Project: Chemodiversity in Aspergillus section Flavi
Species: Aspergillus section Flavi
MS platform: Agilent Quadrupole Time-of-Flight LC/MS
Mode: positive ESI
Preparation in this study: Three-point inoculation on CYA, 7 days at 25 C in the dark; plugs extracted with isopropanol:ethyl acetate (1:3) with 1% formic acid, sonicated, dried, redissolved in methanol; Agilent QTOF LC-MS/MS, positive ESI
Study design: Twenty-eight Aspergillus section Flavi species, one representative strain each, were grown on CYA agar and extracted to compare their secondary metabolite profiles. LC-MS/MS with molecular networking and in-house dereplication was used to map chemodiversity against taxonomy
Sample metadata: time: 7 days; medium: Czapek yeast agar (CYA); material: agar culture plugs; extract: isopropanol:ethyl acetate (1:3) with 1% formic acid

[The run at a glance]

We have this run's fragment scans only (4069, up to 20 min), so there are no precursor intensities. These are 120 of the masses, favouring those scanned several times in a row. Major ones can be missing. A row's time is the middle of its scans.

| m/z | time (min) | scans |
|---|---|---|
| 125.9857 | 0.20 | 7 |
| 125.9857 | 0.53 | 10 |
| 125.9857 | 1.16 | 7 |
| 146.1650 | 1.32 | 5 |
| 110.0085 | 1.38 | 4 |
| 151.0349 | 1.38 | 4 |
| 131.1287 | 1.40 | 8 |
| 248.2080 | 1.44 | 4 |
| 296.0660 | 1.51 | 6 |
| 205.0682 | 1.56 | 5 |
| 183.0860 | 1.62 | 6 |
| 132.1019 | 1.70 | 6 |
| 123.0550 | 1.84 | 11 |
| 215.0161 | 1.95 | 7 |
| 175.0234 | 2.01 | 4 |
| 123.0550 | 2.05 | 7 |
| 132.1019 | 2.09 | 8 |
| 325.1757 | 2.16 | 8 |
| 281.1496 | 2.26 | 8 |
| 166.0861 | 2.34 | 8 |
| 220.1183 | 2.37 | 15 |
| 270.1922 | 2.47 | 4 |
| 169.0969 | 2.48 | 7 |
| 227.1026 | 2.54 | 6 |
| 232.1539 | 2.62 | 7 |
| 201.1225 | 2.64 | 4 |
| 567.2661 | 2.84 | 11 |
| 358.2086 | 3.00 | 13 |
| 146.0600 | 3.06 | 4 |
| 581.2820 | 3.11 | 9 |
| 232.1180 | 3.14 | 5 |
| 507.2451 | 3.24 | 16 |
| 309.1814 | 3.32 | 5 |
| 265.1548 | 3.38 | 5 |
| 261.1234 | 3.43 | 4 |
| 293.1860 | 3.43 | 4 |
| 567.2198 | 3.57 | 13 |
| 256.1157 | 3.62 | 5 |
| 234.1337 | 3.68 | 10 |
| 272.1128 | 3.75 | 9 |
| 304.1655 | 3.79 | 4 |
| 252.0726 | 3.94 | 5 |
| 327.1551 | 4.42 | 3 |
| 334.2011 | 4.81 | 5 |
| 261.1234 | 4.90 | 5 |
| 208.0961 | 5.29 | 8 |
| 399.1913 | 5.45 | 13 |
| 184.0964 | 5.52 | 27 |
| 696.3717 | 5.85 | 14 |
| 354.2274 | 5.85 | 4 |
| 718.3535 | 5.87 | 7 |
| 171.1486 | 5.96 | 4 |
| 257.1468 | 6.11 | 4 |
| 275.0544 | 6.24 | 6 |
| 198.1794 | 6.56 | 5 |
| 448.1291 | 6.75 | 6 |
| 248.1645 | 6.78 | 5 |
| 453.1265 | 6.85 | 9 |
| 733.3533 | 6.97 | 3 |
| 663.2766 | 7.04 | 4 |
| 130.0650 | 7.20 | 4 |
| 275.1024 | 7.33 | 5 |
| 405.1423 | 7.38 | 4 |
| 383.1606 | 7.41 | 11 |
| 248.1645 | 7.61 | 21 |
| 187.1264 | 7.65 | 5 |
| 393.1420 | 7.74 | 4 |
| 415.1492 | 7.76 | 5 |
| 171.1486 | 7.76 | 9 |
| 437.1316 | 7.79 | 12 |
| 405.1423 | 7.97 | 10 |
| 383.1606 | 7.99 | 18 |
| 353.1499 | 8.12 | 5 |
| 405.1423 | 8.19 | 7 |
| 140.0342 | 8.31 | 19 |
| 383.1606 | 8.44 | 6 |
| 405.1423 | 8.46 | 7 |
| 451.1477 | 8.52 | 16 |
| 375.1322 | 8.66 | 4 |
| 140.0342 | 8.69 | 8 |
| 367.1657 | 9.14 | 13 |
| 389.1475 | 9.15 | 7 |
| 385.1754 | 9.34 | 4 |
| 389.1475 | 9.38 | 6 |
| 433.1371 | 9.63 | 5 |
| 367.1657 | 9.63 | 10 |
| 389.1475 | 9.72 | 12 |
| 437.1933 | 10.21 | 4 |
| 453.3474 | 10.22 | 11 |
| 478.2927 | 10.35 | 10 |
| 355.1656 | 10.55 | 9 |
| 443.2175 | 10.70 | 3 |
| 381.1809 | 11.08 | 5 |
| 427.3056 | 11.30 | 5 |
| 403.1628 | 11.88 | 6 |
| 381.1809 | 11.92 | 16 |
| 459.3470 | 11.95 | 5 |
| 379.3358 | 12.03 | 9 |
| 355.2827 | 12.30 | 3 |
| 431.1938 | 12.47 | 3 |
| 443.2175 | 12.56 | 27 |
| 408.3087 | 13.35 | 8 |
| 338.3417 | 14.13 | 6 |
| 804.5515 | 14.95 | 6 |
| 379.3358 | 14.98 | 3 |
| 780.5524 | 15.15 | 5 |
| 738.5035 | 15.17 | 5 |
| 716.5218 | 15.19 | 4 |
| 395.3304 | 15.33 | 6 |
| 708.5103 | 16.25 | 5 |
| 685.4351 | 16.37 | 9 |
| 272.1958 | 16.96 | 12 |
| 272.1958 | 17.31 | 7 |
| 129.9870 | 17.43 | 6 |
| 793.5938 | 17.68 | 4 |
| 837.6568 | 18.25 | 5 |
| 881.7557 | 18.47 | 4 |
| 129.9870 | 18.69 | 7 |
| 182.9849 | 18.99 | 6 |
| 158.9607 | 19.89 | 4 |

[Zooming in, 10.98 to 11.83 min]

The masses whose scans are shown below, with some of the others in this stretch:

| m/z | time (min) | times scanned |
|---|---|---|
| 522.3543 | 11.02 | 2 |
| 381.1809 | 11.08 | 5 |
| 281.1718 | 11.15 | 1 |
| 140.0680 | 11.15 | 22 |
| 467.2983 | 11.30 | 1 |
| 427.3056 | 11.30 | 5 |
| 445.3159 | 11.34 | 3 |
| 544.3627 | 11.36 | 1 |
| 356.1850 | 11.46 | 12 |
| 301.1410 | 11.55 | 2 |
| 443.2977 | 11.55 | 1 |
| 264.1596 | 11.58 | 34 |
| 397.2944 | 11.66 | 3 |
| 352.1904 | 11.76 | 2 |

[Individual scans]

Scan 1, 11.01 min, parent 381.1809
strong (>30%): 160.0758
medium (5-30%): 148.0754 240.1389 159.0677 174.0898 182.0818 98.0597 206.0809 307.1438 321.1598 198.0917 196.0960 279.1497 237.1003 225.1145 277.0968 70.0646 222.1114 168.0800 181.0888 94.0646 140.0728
Likely formula C22H24N2O4 ([M+H]+, ion C22H25N2O4+). (p = 0.82).
Chance of each structure for C22H24N2O4 [M+H]+:
- 0.24 CC=C1CN2CCC34C(=Nc5c(OC)cccc53)OC=C(C(=O)OC)C1CC24
- 0.07 CCC1CC2CC3(C(=O)OC)c4[nH]c5ccc(OC)cc5c4C=CN(C2=O)C13
- 0.04 CC=C1CN2C3CC1C1(C(=O)OC)C(=O)C4(CC21)c1cc(OC)ccc1NC34 (in silico)
- 0.03 CC=C1CN2C3CC1C1(C(=O)OC)C(=O)C4(CC21)c1ccc(OC)cc1NC34 (in silico)
- 0.62 not listed

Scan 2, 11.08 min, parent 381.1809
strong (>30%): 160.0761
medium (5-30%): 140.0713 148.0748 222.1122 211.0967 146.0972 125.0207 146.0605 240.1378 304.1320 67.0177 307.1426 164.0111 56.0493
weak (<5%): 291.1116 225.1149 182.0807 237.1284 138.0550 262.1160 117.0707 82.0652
Likely formula C22H24N2O4 ([M+H]+, ion C22H25N2O4+). (p = 0.78)

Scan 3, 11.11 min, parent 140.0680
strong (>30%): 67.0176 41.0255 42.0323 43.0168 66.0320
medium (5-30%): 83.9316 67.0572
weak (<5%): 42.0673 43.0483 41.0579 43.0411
Best ion formula, uncertain: C5H11NNaO2+. A better scan would help confirm this. (p = 0.69).
Chance of each structure for C5H11NO2 [M+Na]+:
- 0.19 VALINE, CC(C)C(N)C(=O)O
- 0.81 not listed

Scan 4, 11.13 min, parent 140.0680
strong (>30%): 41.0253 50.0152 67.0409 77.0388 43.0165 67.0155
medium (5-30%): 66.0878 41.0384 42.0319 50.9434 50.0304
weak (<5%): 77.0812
Best ion formula, uncertain: C5H11NNaO2+. A better scan would help confirm this. (p = 0.69).
Chance of each structure for C5H11NO2 [M+Na]+:
- 0.19 VALINE, CC(C)C(N)C(=O)O
- 0.81 not listed

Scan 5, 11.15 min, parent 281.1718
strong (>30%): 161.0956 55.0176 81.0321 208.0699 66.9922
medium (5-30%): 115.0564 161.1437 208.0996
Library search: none. No confident formula. Small ions: 55.0176 C3H3O+.

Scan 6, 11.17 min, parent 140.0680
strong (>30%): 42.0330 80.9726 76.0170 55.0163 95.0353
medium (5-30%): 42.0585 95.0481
Best ion formula, uncertain: C5H11NNaO2+. A better scan would help confirm this.

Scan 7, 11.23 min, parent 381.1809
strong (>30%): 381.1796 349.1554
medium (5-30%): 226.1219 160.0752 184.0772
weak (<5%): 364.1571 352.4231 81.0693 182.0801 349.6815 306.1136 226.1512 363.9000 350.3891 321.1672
Likely formula C22H24N2O4 ([M+H]+, ion C22H25N2O4+).

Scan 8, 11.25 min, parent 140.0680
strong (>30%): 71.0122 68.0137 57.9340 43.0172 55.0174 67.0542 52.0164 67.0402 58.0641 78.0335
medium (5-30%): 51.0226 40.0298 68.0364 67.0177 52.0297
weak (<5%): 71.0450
Likely formula C5H11NO2 ([M+Na]+, ion C5H11NNaO2+). A better scan would help confirm this. (p = 0.71).
Chance of each structure for C5H11NO2 [M+Na]+:
- 0.17 VALINE, CC(C)C(N)C(=O)O
- 0.83 not listed

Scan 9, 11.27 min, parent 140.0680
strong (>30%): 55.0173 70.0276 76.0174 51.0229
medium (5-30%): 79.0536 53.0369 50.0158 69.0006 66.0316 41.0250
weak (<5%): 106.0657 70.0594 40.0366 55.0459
Best ion formula, uncertain: C5H11NNaO2+. A better scan would help confirm this. (p = 0.70).
Chance of each structure for C5H11NO2 [M+Na]+:
- 0.33 VALINE, CC(C)C(N)C(=O)O
- 0.04 Isovaline, CCC(C)(N)C(=O)O
- 0.63 not listed

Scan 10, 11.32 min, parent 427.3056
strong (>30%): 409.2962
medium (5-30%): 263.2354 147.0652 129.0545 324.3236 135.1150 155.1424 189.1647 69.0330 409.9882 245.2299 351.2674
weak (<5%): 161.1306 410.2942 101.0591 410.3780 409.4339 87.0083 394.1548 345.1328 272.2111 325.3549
Ion formula C24H43O6+; adduct and structure open. A better scan would help confirm this.

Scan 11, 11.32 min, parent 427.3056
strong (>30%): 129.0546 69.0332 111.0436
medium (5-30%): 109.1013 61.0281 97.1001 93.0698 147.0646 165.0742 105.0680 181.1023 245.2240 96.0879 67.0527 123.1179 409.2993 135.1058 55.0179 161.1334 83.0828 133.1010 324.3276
Best ion formula, uncertain: C24H43O6+. (p = 0.81)

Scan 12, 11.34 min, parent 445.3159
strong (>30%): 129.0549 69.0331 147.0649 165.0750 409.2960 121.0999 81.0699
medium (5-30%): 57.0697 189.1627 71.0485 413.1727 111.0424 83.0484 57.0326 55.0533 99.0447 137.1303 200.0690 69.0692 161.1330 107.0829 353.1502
Likely formula C24H44O7 ([M+H]+, ion C24H45O7+). (p = 0.86)

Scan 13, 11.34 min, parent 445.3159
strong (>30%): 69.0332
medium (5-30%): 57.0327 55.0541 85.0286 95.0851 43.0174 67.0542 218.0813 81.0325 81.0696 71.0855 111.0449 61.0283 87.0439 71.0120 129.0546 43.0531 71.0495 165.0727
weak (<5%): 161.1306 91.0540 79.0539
A weak lead: FA 18:2 ester of mannitol, C24H44O7, [M+H]+. (p = 0.50)

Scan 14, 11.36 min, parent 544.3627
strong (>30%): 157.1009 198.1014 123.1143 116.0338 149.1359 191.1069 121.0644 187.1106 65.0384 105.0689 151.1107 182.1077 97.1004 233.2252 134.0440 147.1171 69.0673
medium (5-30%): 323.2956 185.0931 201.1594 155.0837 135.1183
Best ion formula, uncertain: C32H50NO6+. (p = 0.55)

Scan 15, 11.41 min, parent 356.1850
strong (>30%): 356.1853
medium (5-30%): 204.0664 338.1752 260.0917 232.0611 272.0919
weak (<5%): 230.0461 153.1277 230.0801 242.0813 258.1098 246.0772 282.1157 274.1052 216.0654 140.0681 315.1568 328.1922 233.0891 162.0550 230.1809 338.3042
Best ion formula, uncertain: C21H26NO4+. A better scan would help confirm this. (p = 0.88)

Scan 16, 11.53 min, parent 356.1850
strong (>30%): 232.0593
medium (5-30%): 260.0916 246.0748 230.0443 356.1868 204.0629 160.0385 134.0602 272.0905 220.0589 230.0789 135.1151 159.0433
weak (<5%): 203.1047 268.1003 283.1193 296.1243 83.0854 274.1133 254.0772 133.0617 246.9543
Ion formula C21H26NO4+; adduct and structure open. (p = 1.00)

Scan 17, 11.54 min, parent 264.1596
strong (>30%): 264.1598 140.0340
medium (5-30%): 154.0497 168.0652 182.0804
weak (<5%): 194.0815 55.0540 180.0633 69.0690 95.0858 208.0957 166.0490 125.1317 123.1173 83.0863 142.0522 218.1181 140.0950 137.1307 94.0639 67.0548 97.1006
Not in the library, but it fragments like 2-hydroxy-6,6a,8,10-tetramethyl-6,7,8,9,10,10a-hexahydroisochromeno[4,3-c]pyridin-1-one (CC1CC(C)C2c3c(ccn(O)c3=O)OC(C)C2(C)C1) offset by -14.0157 = -CH2. (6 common, 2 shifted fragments) So [M+H]+ of C15H21NO3. The scaffold is a hypothesis.

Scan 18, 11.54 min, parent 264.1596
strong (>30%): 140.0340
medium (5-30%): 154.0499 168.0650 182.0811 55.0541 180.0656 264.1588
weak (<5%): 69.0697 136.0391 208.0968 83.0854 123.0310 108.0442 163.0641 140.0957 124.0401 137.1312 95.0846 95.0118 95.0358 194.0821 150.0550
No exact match. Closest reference: 2-hydroxy-6,6a,8,10-tetramethyl-6,7,8,9,10,10a-hexahydroisochromeno[4,3-c]pyridin-1-one, CC1CC(C)C2c3c(ccn(O)c3=O)OC(C)C2(C)C1 ([M+H]+ 278.1751), shifted by -14.0157 (-CH2). (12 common, 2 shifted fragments) That gives C15H21NO3 ([M+H]+). Reads as one CH2 fewer (demethylated form or lower homolog). The formula is firmer than the structure.

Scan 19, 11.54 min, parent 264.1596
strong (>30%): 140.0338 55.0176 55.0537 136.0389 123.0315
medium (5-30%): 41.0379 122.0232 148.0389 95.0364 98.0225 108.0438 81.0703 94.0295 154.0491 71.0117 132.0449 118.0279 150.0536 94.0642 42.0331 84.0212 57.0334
Likely formula C15H21NO3 ([M+H]+, ion C15H22NO3+). (p = 0.95).
Chance of each structure for C15H21NO3 [M+H]+:
- 0.48 Pyridoxatin, C=CC1CC(C)CC(C)C1c1c(O)ccn(O)c1=O
- 0.06 C=C(C)C1CCC(C)CC1c1c(O)ccn(O)c1=O
- 0.06 CC1CCC2C(C1)c1c(ccn(O)c1=O)OC2(C)C
- 0.40 not listed

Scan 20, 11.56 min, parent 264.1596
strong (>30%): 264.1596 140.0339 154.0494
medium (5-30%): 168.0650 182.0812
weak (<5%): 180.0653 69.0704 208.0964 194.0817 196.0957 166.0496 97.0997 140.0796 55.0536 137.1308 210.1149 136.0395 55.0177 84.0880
Ion formula C15H22NO3+; adduct and structure open. (p = 0.98)

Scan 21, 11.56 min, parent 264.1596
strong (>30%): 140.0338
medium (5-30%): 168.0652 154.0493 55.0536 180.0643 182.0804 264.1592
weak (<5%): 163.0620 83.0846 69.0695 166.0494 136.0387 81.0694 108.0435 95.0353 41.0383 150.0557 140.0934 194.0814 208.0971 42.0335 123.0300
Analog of 2-hydroxy-6,6a,8,10-tetramethyl-6,7,8,9,10,10a-hexahydroisochromeno[4,3-c]pyridin-1-one (CC1CC(C)C2c3c(ccn(O)c3=O)OC(C)C2(C)C1); mass difference -14.0157, -CH2. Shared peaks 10, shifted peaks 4. Ion C15H22NO3+, neutral C15H21NO3. Reads as one CH2 fewer (demethylated form or lower homolog). The scaffold is a hypothesis.

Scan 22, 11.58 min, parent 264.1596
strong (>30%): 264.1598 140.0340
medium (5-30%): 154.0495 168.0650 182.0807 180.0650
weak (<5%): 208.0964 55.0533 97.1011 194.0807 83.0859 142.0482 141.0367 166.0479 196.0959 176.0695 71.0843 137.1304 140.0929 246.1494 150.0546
Ion formula C15H22NO3+; adduct and structure open. (p = 0.98)

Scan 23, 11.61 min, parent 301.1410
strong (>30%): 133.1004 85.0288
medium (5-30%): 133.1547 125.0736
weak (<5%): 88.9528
Best ion formula, uncertain: C16H22NaO4+. (p = 0.88)

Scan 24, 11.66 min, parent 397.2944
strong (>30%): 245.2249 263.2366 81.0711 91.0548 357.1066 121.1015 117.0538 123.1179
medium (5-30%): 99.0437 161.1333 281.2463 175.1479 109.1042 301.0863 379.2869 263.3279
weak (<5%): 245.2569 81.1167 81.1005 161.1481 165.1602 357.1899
Best ion formula, uncertain: C23H41O5+.

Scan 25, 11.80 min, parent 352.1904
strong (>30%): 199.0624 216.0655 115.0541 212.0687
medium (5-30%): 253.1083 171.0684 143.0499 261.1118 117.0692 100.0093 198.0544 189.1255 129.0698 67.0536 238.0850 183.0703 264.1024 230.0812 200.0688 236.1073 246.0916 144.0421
Best ion formula, uncertain: C22H26NO3+. (p = 0.77)

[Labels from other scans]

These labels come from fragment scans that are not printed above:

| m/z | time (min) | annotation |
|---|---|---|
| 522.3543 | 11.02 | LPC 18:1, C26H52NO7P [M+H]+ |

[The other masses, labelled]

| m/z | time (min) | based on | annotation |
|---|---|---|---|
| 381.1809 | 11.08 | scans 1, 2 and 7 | probably C22H24N2O4 [M+H]+ |
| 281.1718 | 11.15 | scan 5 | unassigned |
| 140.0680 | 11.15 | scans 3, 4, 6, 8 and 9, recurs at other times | probably C5H11NO2 [M+Na]+ (perhaps background, or a peak's tail) |
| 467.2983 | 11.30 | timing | probably [M+Na]+ of the molecule that gives 445.3159 (tentatively FA 18:2 ester of mannitol) |
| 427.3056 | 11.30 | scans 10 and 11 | probably C24H43O6+ |
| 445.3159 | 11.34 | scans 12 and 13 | tentatively FA 18:2 ester of mannitol, C24H44O7 [M+H]+ |
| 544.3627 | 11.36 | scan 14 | tentatively C32H50NO6+ |
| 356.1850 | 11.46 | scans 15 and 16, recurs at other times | tentatively C21H26NO4+ (perhaps background, or a peak's tail) |
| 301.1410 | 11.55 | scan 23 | tentatively C16H22NaO4+ |
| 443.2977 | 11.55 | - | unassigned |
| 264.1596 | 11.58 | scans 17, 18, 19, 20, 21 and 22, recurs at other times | probably C15H21NO3 [M+H]+ (perhaps background, or a peak's tail) |
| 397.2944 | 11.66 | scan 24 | tentatively C23H41O5+ |
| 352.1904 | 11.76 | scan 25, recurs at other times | tentatively C22H26NO3+ (perhaps background, or a peak's tail) |

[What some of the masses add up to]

- At 11.34 min, 2 masses probably come from one molecule, tentatively FA 18:2 ester of mannitol (C24H44O7): 445.3159 [M+H]+ and 467.2983 [M+Na]+.